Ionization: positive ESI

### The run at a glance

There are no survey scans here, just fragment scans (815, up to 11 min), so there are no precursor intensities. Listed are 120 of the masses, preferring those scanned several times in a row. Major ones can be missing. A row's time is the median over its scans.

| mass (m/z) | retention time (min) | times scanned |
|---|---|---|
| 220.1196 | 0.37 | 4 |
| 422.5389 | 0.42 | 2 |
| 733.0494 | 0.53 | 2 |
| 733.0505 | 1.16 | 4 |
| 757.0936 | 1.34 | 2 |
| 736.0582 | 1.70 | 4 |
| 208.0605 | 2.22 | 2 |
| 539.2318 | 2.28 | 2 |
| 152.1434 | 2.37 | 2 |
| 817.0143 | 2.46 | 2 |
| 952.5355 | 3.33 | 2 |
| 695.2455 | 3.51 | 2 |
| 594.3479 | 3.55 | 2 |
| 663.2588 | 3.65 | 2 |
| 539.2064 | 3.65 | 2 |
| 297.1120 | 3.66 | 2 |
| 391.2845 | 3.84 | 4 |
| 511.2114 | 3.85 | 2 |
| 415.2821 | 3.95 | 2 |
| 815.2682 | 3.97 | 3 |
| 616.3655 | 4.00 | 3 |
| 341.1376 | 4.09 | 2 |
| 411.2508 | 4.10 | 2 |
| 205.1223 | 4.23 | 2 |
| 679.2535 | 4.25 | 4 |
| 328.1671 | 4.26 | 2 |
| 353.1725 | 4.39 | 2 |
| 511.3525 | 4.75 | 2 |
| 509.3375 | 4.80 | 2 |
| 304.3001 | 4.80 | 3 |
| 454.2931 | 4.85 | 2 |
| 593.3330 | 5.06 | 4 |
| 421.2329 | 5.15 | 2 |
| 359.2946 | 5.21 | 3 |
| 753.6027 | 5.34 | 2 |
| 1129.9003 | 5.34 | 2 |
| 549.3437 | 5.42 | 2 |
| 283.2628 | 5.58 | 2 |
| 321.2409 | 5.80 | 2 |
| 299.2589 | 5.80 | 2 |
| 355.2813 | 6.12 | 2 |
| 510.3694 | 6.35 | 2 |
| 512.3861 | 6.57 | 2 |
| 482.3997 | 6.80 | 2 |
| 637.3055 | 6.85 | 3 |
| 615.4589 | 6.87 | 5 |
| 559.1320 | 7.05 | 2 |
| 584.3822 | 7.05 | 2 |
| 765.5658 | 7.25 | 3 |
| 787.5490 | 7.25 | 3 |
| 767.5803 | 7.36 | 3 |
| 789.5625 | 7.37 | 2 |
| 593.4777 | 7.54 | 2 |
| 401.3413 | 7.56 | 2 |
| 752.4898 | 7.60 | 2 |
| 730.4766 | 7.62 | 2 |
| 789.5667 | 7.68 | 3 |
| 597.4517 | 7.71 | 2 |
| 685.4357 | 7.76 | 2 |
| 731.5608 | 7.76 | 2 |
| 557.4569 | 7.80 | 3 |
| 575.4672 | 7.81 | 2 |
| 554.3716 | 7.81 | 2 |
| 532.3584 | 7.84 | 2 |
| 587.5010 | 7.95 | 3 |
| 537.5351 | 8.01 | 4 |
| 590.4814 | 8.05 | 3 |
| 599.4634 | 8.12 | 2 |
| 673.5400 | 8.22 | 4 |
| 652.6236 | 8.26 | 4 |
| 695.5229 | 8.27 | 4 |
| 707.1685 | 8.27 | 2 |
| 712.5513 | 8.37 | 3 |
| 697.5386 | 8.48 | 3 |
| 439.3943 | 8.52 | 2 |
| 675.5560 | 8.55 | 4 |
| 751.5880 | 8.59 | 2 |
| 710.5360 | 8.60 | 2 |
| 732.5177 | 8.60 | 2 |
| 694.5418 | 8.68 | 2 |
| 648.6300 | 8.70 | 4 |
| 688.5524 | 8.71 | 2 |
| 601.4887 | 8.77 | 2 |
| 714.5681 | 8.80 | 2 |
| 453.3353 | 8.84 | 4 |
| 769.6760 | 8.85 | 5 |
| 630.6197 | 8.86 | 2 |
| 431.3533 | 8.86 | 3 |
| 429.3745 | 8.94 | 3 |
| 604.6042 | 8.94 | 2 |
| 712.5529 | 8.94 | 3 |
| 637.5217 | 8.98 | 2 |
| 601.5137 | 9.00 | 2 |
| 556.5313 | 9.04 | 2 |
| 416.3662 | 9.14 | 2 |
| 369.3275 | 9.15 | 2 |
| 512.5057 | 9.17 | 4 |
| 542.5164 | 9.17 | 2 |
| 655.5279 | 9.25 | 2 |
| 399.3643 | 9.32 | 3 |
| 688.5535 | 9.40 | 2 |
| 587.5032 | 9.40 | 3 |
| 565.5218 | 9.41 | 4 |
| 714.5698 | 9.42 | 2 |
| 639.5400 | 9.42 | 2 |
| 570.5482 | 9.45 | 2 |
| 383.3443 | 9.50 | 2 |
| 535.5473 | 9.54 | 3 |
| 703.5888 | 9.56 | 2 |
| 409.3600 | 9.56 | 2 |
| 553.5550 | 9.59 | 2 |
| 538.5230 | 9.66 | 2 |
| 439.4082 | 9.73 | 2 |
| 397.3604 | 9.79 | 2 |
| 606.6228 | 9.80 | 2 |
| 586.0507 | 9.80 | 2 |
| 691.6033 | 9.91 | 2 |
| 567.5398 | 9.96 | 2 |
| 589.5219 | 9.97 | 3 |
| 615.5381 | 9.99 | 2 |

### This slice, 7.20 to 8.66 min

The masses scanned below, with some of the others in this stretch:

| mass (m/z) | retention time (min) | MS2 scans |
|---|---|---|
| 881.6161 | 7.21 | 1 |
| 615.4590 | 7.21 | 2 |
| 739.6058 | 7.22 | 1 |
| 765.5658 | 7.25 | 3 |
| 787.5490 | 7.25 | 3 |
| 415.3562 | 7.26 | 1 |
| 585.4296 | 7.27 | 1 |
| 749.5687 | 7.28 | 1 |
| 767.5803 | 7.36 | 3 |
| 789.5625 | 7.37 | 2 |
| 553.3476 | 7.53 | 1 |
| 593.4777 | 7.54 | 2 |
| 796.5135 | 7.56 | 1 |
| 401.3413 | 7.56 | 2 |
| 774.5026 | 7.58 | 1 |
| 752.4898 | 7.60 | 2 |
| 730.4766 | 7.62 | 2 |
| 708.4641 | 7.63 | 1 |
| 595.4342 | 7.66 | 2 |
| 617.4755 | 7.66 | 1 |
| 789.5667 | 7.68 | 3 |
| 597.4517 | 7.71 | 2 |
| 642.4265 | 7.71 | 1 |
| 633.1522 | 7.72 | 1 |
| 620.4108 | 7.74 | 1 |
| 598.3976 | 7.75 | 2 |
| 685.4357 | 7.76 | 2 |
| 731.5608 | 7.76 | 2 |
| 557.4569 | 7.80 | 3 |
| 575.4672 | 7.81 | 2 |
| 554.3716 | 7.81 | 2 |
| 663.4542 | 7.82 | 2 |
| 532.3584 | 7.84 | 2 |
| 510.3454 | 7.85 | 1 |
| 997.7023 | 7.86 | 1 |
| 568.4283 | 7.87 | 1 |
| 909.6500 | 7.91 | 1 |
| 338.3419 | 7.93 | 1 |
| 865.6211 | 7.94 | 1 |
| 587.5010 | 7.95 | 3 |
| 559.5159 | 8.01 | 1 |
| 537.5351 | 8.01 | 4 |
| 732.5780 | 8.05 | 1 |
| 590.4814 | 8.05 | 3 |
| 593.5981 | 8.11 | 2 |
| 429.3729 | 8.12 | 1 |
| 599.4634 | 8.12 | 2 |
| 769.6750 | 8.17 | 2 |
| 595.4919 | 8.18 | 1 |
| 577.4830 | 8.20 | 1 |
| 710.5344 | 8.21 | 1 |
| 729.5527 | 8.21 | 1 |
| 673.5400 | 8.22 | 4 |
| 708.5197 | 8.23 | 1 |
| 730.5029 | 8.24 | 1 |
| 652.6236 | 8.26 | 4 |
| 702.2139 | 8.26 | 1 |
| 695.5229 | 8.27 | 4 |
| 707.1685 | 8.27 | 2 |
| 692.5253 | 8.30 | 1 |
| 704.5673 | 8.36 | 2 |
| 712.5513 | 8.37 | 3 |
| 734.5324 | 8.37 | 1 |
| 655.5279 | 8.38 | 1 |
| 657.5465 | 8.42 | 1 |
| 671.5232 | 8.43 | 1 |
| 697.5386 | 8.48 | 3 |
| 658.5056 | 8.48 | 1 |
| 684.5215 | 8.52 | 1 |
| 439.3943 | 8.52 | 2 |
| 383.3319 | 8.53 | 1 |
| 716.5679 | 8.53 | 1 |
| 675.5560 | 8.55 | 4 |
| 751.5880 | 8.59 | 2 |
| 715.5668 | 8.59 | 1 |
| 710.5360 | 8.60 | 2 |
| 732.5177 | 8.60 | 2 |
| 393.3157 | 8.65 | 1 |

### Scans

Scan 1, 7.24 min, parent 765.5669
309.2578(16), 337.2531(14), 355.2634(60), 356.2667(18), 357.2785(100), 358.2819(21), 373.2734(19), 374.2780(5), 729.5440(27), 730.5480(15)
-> Best ion formula, uncertain: C48H77O7+.
Possible structures for C48H76O7 [M+H]+ (probability): 0.28 CC(CCC(=O)OC1CCC2(C)C(CCC3C2CC(O)C2(C)C(C(C)CCC(=O)O)CCC32)C1)C1CCC2C3CCC4CC(O)CCC4(C)C3CC(=O)C12C | 0.72 none of these
Peaks: 309.2578 C23H33+ | 337.2531 C24H33O+ | 355.2634 C24H35O2+ | 357.2785 C24H37O2+ | 373.2734 C24H37O3+ | 729.5440 C48H73O5+

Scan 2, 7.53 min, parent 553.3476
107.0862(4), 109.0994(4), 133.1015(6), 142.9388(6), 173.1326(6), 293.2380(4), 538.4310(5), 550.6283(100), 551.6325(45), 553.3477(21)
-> Fragments with one fitting formula: 173.1326 C13H17+, 133.1015 C10H13+. No formula scored well. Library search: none.

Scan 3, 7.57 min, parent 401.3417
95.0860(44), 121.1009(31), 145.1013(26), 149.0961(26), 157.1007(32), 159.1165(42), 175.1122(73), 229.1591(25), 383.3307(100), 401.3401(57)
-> C27H45O2+; most likely C27H44O2 as [M+H]+. No structure assigned. Class: Steroids and steroid derivatives.
Peaks: 95.0860 C7H11+ | 121.1009 C9H13+ | 145.1013 C11H13+ | 149.0961 C10H13O+ | 157.1007 C12H13+ | 159.1165 C12H15+ | 175.1122 C12H15O+ | 229.1591 C16H21O+ | 383.3307 C27H43O+ | 401.3401 C27H45O2+ (precursor)

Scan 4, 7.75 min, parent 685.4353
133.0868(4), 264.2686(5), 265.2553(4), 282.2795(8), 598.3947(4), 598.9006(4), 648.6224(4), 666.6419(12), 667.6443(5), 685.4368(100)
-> Ion formula C42H63NaO4P+; adduct and structure open. This ion alone may not settle the call.

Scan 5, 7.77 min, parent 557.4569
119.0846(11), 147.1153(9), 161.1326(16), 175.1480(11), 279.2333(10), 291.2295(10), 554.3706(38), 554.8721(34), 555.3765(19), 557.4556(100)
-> Best ion formula, uncertain: C36H61O4+.

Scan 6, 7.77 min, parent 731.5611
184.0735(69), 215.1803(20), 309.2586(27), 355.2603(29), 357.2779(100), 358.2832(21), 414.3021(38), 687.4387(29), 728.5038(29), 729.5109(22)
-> No formula scored well. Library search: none.

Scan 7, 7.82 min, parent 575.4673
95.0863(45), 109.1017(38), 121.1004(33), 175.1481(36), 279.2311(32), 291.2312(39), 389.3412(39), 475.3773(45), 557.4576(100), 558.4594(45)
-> Ion formula C36H63O5+; adduct and structure open. A better scan would help confirm this.
Peaks: 95.0863 C7H11+ | 109.1017 C8H13+ | 121.1004 C9H13+ | 175.1481 C13H19+ | 279.2311 C18H31O2+ | 291.2312 C19H31O2+ | 389.3412 C26H45O2+ | 475.3773 C30H51O4+ | 557.4576 C36H61O4+

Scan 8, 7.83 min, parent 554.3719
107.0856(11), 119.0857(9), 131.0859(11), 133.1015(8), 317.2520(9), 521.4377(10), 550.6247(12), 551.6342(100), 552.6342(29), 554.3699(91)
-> Fragments with one fitting formula: 133.1015 C10H13+, 131.0859 C10H11+, 119.0857 C9H11+, 107.0856 C8H11+. No formula scored well. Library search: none.

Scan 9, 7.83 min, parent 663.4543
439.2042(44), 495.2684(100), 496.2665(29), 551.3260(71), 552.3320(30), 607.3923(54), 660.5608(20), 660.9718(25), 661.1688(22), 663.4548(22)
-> Ion formula C42H64O4P+; adduct and structure open. A better scan would help confirm this.

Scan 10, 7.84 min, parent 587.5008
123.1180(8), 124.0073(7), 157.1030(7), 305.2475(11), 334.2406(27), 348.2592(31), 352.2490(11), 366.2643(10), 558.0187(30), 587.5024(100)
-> No formula scored well. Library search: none.

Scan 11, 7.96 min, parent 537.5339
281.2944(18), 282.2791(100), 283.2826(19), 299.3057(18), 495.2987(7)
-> [M+H]+ of C34H68N2O2; a weak lead is N-[2-(hexadecanoylamino)ethyl]hexadecanamide, CCCCCCCCCCCCCCCC(=O)NCCNC(=O)CCCCCCCCCCCCCCC or something close to it. Class: Fatty Acyls.
Peaks: 281.2944 C18H37N2+ | 282.2791 C18H36NO+ | 299.3057 C18H39N2O+

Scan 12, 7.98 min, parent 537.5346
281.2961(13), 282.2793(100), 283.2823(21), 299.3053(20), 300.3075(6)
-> [M+H]+ of C34H68N2O2; a weak lead is N-[2-(hexadecanoylamino)ethyl]hexadecanamide, CCCCCCCCCCCCCCCC(=O)NCCNC(=O)CCCCCCCCCCCCCCC or something close to it. Class: Fatty Acyls.
Peaks: 281.2961 C18H37N2+ | 282.2793 C18H36NO+ | 299.3053 C18H39N2O+

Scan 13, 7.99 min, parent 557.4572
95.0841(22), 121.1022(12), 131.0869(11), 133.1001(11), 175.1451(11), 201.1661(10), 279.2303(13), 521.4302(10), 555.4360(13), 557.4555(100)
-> Ion formula C36H61O4+; adduct and structure open.

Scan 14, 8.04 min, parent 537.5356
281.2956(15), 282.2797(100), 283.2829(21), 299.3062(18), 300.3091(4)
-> [M+H]+ of C34H68N2O2; a weak lead is N-[2-(hexadecanoylamino)ethyl]hexadecanamide, CCCCCCCCCCCCCCCC(=O)NCCNC(=O)CCCCCCCCCCCCCCC or something close to it. Class: Fatty Acyls.
Peaks: 281.2956 C18H37N2+ | 282.2797 C18H36NO+ | 299.3062 C18H39N2O+

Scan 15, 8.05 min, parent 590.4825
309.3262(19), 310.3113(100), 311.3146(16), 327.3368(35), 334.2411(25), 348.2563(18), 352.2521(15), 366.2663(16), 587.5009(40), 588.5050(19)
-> C33H68NO5S+; most likely C33H67NO5S as [M+H]+. No structure assigned. Class: Fatty Acyls. A better scan would help confirm this.
Peaks: 310.3113 C20H40NO+ | 334.2411 C17H36NO3S+ | 348.2563 C18H38NO3S+ | 352.2521 C17H38NO4S+ | 366.2663 C18H40NO4S+

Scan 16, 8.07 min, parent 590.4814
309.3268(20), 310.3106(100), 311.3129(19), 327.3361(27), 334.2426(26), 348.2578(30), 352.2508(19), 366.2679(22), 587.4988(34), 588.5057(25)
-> C33H68NO5S+; most likely C33H67NO5S as [M+H]+. No structure assigned. Class: Fatty Acyls. A better scan would help confirm this.
Peaks: 310.3106 C20H40NO+ | 334.2426 C17H36NO3S+ | 348.2578 C18H38NO3S+ | 352.2508 C17H38NO4S+ | 366.2679 C18H40NO4S+

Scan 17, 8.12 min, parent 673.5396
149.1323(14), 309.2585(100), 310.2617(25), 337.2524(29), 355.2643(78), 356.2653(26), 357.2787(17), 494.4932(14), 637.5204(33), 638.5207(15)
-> C42H73O6+; most likely C42H72O6 as [M+H]+. No structure assigned. Class: Steroids and steroid derivatives.
Possible structures for C42H72O6 [M+H]+ (probability): 0.09 CCCCCCC(O)CCCCCCCCCCC(=O)OC1CCC2(C)C(CCC3C2CC(=O)C2(C)C(C(C)CCC(=O)O)CCC32)C1 (in silico) | 0.07 CCCCCCCCC=CCCCCCCCC(=O)OC1CCC2(C)C(C1)CC(O)C1C2CC(O)C2(C)C(C(C)CCC(=O)O)CCC12 | 0.84 none of these
Peaks: 149.1323 C11H17+ | 309.2585 C23H33+ | 337.2524 C24H33O+ | 355.2643 C24H35O2+ | 357.2787 C24H37O2+ | 637.5204 C42H69O4+

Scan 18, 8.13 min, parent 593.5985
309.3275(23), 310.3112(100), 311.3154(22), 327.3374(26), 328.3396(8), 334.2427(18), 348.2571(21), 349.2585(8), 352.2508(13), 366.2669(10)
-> [M+H]+ of C38H76N2O2; a weak lead is CCCCCCCCCCCCCCCCCC(=O)NCCNC(=O)CCCCCCCCCCCCCCCCC or something close to it. Class: Fatty Acyls.
Peaks: 309.3275 C20H41N2+ | 310.3112 C20H40NO+ | 327.3374 C20H43N2O+

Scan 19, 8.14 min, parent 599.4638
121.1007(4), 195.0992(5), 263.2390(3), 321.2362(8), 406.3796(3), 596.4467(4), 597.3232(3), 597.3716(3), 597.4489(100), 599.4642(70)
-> Best ion formula, uncertain: C36H64NaO5+. This ion alone may not settle the call.

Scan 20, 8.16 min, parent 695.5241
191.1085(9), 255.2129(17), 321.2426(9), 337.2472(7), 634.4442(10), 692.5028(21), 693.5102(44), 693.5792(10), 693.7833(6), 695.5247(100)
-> Elutes with scan 17, and the two masses fit one molecule, C42H72O6, as [M+H]+ there and [M+Na]+ here. So this ion is probably C42H72NaO6+.

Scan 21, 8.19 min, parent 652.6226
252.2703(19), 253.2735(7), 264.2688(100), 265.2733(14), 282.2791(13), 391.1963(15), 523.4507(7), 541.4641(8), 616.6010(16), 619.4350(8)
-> C41H82NO4+; most likely C41H81NO4 as [M+H]+. No structure assigned. Class: Sphingolipids. A better scan would help confirm this.
Peaks: 264.2688 C18H34N+ | 282.2791 C18H36NO+ | 616.6010 C41H78NO2+

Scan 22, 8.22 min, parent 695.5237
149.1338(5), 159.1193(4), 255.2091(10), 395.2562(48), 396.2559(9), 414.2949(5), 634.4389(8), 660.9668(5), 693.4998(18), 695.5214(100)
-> Appears at about the same time as scan 17, and the two masses fit one molecule, C42H72O6, as [M+H]+ there and [M+Na]+ here. The ion is then C42H72NaO6+.
Peaks: 395.2562 C24H36NaO3+ | 695.5214 C42H72NaO6+ (precursor)

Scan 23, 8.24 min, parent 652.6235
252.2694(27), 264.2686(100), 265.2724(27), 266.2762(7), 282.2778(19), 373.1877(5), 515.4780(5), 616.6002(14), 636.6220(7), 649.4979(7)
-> C41H82NO4+; most likely C41H81NO4 as [M+H]+. No structure assigned. Class: Sphingolipids.
Peaks: 252.2694 C17H34N+ | 264.2686 C18H34N+

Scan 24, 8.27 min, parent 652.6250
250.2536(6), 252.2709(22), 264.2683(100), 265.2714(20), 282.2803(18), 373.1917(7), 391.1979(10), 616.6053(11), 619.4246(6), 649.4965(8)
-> C41H82NO4+; most likely C41H81NO4 as [M+H]+. No structure assigned. Class: Sphingolipids.
Peaks: 250.2536 C17H32N+ | 264.2683 C18H34N+ | 282.2803 C18H36NO+ | 616.6053 C41H78NO2+

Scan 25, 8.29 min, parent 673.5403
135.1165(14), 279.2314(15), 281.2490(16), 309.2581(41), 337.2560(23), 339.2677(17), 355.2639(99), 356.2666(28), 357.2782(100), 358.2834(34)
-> Best ion formula, uncertain: C42H73O6+.
Possible structures for C42H72O6 [M+H]+ (probability): 0.07 CCCCCCC(O)CC=CCCCCCCCC(=O)OC1CCC2(C)C(CCC3C2CC(O)C2(C)C(C(C)CCC(=O)O)CCC32)C1 (in silico) | 0.04 CCCCCCC(O)CC=CCCCCCCCC(=O)OC1CCC2(C)C(C1)CC(O)C1C2CCC2(C)C(C(C)CCC(=O)O)CCC12 (in silico) | 0.89 none of these
Peaks: 135.1165 C10H15+ | 279.2314 C18H31O2+ | 281.2490 C18H33O2+ | 309.2581 C23H33+ | 339.2677 C24H35O+ | 355.2639 C24H35O2+ | 357.2782 C24H37O2+

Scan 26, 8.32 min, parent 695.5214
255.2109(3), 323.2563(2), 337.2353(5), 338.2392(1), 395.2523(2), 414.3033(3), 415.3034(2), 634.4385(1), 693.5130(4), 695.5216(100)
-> Elutes with scan 17, and the two masses fit one molecule, C42H72O6, as [M+H]+ there and [M+Na]+ here. That would make the ion C42H72NaO6+.

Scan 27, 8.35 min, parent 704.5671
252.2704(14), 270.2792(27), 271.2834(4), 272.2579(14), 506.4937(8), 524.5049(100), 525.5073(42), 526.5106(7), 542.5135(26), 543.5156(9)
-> C39H78NO9+; most likely C39H77NO9 as [M+H]+. No structure assigned. Class: Sphingolipids.
Peaks: 270.2792 C17H36NO+ | 272.2579 C16H34NO2+ | 506.4937 C33H64NO2+ | 524.5049 C33H66NO3+ | 542.5135 C33H68NO4+

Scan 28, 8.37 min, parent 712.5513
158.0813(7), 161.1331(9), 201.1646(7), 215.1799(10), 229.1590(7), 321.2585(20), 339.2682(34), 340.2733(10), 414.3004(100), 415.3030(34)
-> [M+H]+ of C44H73NO6; a weak lead is CCCCCC=CCC=CCCCCCCCC(=O)OC1CCC2(C)C(CCC3C2CC(O)C2(C)C(C(C)CCC(=O)NCC(=O)O)CCC32)C1 or something close to it. Class: Steroids and steroid derivatives.
Peaks: 158.0813 C7H12NO3+ | 161.1331 C12H17+ | 201.1646 C15H21+ | 215.1799 C16H23+ | 229.1590 C16H21O+ | 321.2585 C24H33+ | 339.2682 C24H35O+ | 414.3004 C26H40NO3+

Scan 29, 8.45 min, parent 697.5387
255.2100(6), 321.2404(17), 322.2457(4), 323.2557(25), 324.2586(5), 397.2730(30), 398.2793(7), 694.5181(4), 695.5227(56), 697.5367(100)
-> Best ion formula, uncertain: C42H74NaO6+.
Possible structures for C42H74O6 [M+Na]+ (probability): 0.10 CCCCCCC(O)CCCCCCCCCCC(=O)OC1CCC2(C)C(CCC3C2CC(O)C2(C)C(C(C)CCC(=O)O)CCC32)C1 (in silico) | 0.03 CCCCCCC(O)CCCCCCCCCCC(=O)OC1CCC2(C)C(C1)CC(O)C1C2CCC2(C)C(C(C)CCC(=O)O)CCC12 (in silico) | 0.87 none of these
Peaks: 255.2100 C19H27+ | 321.2404 C18H34NaO3+ | 323.2557 C18H36NaO3+ | 397.2730 C24H38NaO3+ | 697.5367 C42H74NaO6+ (precursor)

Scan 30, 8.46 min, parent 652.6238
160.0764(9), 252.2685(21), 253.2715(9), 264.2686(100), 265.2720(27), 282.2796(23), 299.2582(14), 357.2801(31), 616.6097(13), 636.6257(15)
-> Tentative formulas, best first: C41H82NO4+, score 0.92. Top candidate: [M+H]+ of C41H81NO4. If C41H82NO4+: fragments: 299.2582 C18H35O3+, 282.2796 C18H36NO+, 264.2686 C18H34N+, 252.2685 C17H34N+. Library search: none.

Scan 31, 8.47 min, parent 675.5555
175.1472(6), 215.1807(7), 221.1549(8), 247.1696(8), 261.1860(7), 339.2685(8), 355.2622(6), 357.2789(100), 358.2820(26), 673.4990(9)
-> C42H75O6+; most likely C42H74O6 as [M+H]+. No structure assigned. Class: Steroids and steroid derivatives. A better scan would help confirm this.
Possible structures for C42H74O6 [M+H]+ (probability): 0.07 CCCCCCC(O)CCCCCCCCCCC(=O)OC1CCC2(C)C(CCC3C2CC(O)C2(C)C(C(C)CCC(=O)O)CCC32)C1 (in silico) | 0.05 CCCCCCC(O)CCCCCCCCCCC(=O)OC1CCC2(C)C(C1)CC(O)C1C2CCC2(C)C(C(C)CCC(=O)O)CCC12 (in silico) | 0.88 none of these
Peaks: 215.1807 C16H23+ | 221.1549 C14H21O2+ | 247.1696 C16H23O2+ | 261.1860 C17H25O2+ | 339.2685 C24H35O+ | 355.2622 C24H35O2+ | 357.2789 C24H37O2+

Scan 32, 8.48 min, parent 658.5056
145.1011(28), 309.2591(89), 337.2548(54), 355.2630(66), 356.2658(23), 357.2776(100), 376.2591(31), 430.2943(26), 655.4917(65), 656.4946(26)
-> Best ion formula, uncertain: C40H68NO6+.
Peaks: 145.1011 C11H13+ | 309.2591 C23H33+ | 337.2548 C24H33O+ | 355.2630 C24H35O2+ | 357.2776 C24H37O2+ | 430.2943 C26H40NO4+

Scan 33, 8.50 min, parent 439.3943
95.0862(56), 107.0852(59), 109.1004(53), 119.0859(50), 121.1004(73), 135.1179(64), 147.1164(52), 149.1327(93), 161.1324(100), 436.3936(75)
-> Ion formula C31H51O+; adduct and structure open.
Peaks: 95.0862 C7H11+ | 107.0852 C8H11+ | 109.1004 C8H13+ | 119.0859 C9H11+ | 121.1004 C9H13+ | 135.1179 C10H15+ | 147.1164 C11H15+ | 149.1327 C11H17+ | 161.1324 C12H17+

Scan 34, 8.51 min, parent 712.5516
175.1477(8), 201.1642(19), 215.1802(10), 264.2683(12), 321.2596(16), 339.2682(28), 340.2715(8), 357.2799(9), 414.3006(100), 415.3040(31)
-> [M+H]+ of C44H73NO6; a weak lead is CCCCCC=CCC=CCCCCCCCC(=O)OC1CCC2(C)C(CCC3C2CC(O)C2(C)C(C(C)CCC(=O)NCC(=O)O)CCC32)C1 or something close to it. Class: Steroids and steroid derivatives.
Peaks: 175.1477 C13H19+ | 201.1642 C15H21+ | 215.1802 C16H23+ | 264.2683 C18H34N+ | 321.2596 C24H33+ | 339.2682 C24H35O+ | 357.2799 C24H37O2+ | 414.3006 C26H40NO3+

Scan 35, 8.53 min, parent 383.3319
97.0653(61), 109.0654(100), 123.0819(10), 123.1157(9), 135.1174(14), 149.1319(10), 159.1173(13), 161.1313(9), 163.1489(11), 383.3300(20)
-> Ion formula C27H43O+; adduct and structure open. Class: Steroids and steroid derivatives.
Peaks: 97.0653 C6H9O+ | 109.0654 C7H9O+ | 135.1174 C10H15+ | 149.1319 C11H17+ | 159.1173 C12H15+ | 163.1489 C12H19+ | 383.3300 C27H43O+ (precursor)

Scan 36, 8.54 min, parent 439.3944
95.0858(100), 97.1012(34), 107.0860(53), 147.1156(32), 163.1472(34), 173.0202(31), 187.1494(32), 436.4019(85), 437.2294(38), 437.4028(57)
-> Best ion formula, uncertain: C31H51O+.

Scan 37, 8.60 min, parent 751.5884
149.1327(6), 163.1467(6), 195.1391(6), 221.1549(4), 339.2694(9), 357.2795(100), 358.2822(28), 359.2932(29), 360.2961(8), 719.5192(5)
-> C48H79O6+; most likely C48H78O6 as [M+H]+. No structure assigned. Class: Steroids and steroid derivatives.
Possible structures for C48H78O6 [M+H]+ (probability): 0.12 CC(CCC(=O)O)C1CCC2C3CCC4CC(OC(=O)CCC(C)C5CCC6C7CC(O)C8CC(O)CCC8(C)C7CCC56C)CCC4(C)C3CCC12C | 0.09 CC(CCC(=O)OC1CCC2(C)C(CCC3C2CC(O)C2(C)C(C(C)CCC(=O)O)CCC32)C1)C1CCC2C3CCC4CC(O)CCC4(C)C3CCC12C | 0.08 CC(CCC(=O)O)C1CCC2C3CCC4CC(OC(=O)CCC(C)C5CCC6C7CCC8CC(O)CCC8(C)C7CC(O)C56C)CCC4(C)C3CCC12C | 0.06 CC(CCC(=O)OC1CCC2(C)C(C1)CC(O)C1C2CCC2(C)C(C(C)CCC(=O)O)CCC12)C1CCC2C3CCC4CC(O)CCC4(C)C3CCC12C (in silico) | 0.05 CC(CCC(=O)O)C1CCC2C3CCC4CC(OC(=O)CCC(C)C5CCC6C7C(O)CC8CC(O)CCC8(C)C7CCC56C)CCC4(C)C3CCC12C | 0.60 none of these
Peaks: 149.1327 C11H17+ | 195.1391 C12H19O2+ | 221.1549 C14H21O2+ | 339.2694 C24H35O+ | 357.2795 C24H37O2+ | 359.2932 C24H39O2+

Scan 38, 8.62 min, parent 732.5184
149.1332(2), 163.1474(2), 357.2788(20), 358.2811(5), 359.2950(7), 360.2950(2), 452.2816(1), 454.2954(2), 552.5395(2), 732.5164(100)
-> A weak lead: PS 33:0, C39H76NO10P, [M+H-H2O]+. A better scan would help confirm this.
Peaks: 149.1332 C11H17+ | 163.1474 C12H19+ | 357.2788 C24H37O2+ | 359.2950 C24H39O2+ | 454.2954 C21H45NO7P+ | 732.5164 C39H75NO9P+ (precursor)

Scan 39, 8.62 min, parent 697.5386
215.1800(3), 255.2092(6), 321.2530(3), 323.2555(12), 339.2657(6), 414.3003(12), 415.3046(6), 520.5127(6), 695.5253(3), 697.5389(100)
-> Elutes with scan 31, and the two masses fit one molecule, C42H74O6, as [M+H]+ there and [M+Na]+ here. Without that clue: Best ion formula, uncertain: C44H73O6+. This ion alone may not settle the call.

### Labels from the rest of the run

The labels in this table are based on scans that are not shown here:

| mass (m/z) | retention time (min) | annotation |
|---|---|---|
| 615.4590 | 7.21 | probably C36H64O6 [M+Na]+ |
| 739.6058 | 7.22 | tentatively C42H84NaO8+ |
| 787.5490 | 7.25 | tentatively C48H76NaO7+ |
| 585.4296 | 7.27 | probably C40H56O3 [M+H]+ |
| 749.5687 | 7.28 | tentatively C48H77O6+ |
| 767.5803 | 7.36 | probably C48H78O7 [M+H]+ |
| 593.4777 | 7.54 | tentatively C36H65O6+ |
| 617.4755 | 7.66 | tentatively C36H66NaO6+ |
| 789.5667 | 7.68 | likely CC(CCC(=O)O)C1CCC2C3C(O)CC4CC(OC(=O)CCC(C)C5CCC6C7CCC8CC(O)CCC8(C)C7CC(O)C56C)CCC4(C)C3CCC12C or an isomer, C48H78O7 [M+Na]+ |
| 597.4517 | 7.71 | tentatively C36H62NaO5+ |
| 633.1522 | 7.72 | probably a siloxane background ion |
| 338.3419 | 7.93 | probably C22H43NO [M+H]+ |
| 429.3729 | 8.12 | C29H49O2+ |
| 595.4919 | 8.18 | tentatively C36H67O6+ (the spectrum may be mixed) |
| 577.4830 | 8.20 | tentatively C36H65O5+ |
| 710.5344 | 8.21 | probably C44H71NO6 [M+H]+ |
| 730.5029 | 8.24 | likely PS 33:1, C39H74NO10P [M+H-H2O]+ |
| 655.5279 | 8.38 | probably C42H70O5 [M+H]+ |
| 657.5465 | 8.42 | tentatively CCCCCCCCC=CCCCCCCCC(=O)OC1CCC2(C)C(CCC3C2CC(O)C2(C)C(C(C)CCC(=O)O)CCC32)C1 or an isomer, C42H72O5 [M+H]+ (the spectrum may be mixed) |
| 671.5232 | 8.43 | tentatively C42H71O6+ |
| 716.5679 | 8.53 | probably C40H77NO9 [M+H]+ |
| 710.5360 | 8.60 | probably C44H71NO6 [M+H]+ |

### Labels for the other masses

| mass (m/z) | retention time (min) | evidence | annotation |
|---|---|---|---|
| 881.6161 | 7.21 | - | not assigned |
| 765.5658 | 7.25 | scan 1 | tentatively C48H77O7+ |
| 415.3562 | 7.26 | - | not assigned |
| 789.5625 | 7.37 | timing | probably [M+Na]+ of the molecule that gives 767.5803 (C48H78O7) |
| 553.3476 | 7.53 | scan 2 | not assigned |
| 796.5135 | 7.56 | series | likely an ethoxylated polymer, one of a series 44.026 Da apart in neutral mass |
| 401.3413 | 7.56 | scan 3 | probably C27H44O2 [M+H]+ |
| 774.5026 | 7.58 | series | likely an ethoxylated polymer, one of a series 44.026 Da apart in neutral mass |
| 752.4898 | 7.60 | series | likely an ethoxylated polymer, one of a series 44.026 Da apart in neutral mass |
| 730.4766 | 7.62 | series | likely an ethoxylated polymer, one of a series 44.026 Da apart in neutral mass |
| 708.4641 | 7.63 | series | likely an ethoxylated polymer, one of a series 44.026 Da apart in neutral mass |
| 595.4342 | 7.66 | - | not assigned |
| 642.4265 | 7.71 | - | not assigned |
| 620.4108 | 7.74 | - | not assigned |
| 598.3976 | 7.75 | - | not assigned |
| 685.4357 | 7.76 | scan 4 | probably C42H63NaO4P+ |
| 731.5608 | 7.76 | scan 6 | not assigned |
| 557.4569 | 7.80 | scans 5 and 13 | tentatively C36H61O4+ |
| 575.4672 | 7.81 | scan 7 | probably C36H63O5+ |
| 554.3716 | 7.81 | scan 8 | not assigned |
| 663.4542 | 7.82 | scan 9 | probably C42H64O4P+ |
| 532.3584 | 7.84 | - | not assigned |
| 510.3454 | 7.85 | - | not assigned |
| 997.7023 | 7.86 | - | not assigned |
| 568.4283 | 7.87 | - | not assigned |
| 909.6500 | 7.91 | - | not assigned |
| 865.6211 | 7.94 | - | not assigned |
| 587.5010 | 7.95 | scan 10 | not assigned |
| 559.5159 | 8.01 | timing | probably [M+Na]+ of the molecule that gives 537.5351 (tentatively N-[2-(hexadecanoylamino)ethyl]hexadecanamide or an isomer), usually a lab contaminant |
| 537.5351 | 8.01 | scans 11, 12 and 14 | tentatively N-[2-(hexadecanoylamino)ethyl]hexadecanamide or an isomer, C34H68N2O2 [M+H]+, usually a lab contaminant |
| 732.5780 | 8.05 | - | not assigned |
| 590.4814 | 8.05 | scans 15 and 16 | probably C33H67NO5S [M+H]+ |
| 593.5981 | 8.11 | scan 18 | tentatively CCCCCCCCCCCCCCCCCC(=O)NCCNC(=O)CCCCCCCCCCCCCCCCC or an isomer, C38H76N2O2 [M+H]+, usually a lab contaminant |
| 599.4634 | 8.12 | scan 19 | tentatively C36H64NaO5+ |
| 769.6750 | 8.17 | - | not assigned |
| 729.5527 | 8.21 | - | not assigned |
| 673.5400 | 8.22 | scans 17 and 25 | probably C42H72O6 [M+H]+ |
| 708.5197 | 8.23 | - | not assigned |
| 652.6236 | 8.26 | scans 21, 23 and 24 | probably C41H81NO4 [M+H]+ |
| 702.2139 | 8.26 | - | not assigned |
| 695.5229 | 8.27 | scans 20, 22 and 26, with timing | probably [M+Na]+ of the molecule that gives 673.5400 (C42H72O6) |
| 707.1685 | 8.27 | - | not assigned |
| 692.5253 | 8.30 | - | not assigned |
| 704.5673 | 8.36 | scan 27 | probably C39H77NO9 [M+H]+ |
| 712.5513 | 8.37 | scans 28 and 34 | tentatively CCCCCC=CCC=CCCCCCCCC(=O)OC1CCC2(C)C(CCC3C2CC(O)C2(C)C(C(C)CCC(=O)NCC(=O)O)CCC32)C1 or an isomer, C44H73NO6 [M+H]+ |
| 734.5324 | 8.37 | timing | probably [M+Na]+ of the molecule that gives 712.5513 (C44H73NO6) |
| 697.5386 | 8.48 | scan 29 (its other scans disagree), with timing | probably [M+Na]+ of the molecule that gives 675.5560 (C42H74O6) |
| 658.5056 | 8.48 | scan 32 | tentatively C40H68NO6+ |
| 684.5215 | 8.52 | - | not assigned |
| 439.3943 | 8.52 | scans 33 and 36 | C31H51O+ |
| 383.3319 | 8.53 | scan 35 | C27H43O+ |
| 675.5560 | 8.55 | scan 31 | probably C42H74O6 [M+H]+ |
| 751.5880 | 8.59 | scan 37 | probably C48H78O6 [M+H]+ |
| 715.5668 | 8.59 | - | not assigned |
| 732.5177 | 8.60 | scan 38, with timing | tentatively PS 33:0, C39H76NO10P [M+H-H2O]+, though it may just be [M+Na]+ of the molecule that gives 710.5360 (C44H71NO6) |
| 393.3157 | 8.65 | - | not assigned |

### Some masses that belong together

- At 7.36 min, 2 masses probably come from one molecule, C48H78O7: 767.5803 [M+H]+ and 789.5625 [M+Na]+.
- At 8.01 min, 2 masses probably come from one molecule, tentatively N-[2-(hexadecanoylamino)ethyl]hexadecanamide or an isomer (C34H68N2O2), usually a lab contaminant: 537.5351 [M+H]+ and 559.5159 [M+Na]+.
- At 8.22 min, 2 masses probably come from one molecule, C42H72O6: 673.5400 [M+H]+ and 695.5229 [M+Na]+.
- At 8.37 min, 2 masses probably come from one molecule, tentatively CCCCCC=CCC=CCCCCCCCC(=O)OC1CCC2(C)C(CCC3C2CC(O)C2(C)C(C(C)CCC(=O)NCC(=O)O)CCC32)C1 or an isomer (C44H73NO6): 712.5513 [M+H]+ and 734.5324 [M+Na]+.
- At 8.55 min, 2 masses probably come from one molecule, C42H74O6: 675.5560 [M+H]+ and 697.5386 [M+Na]+.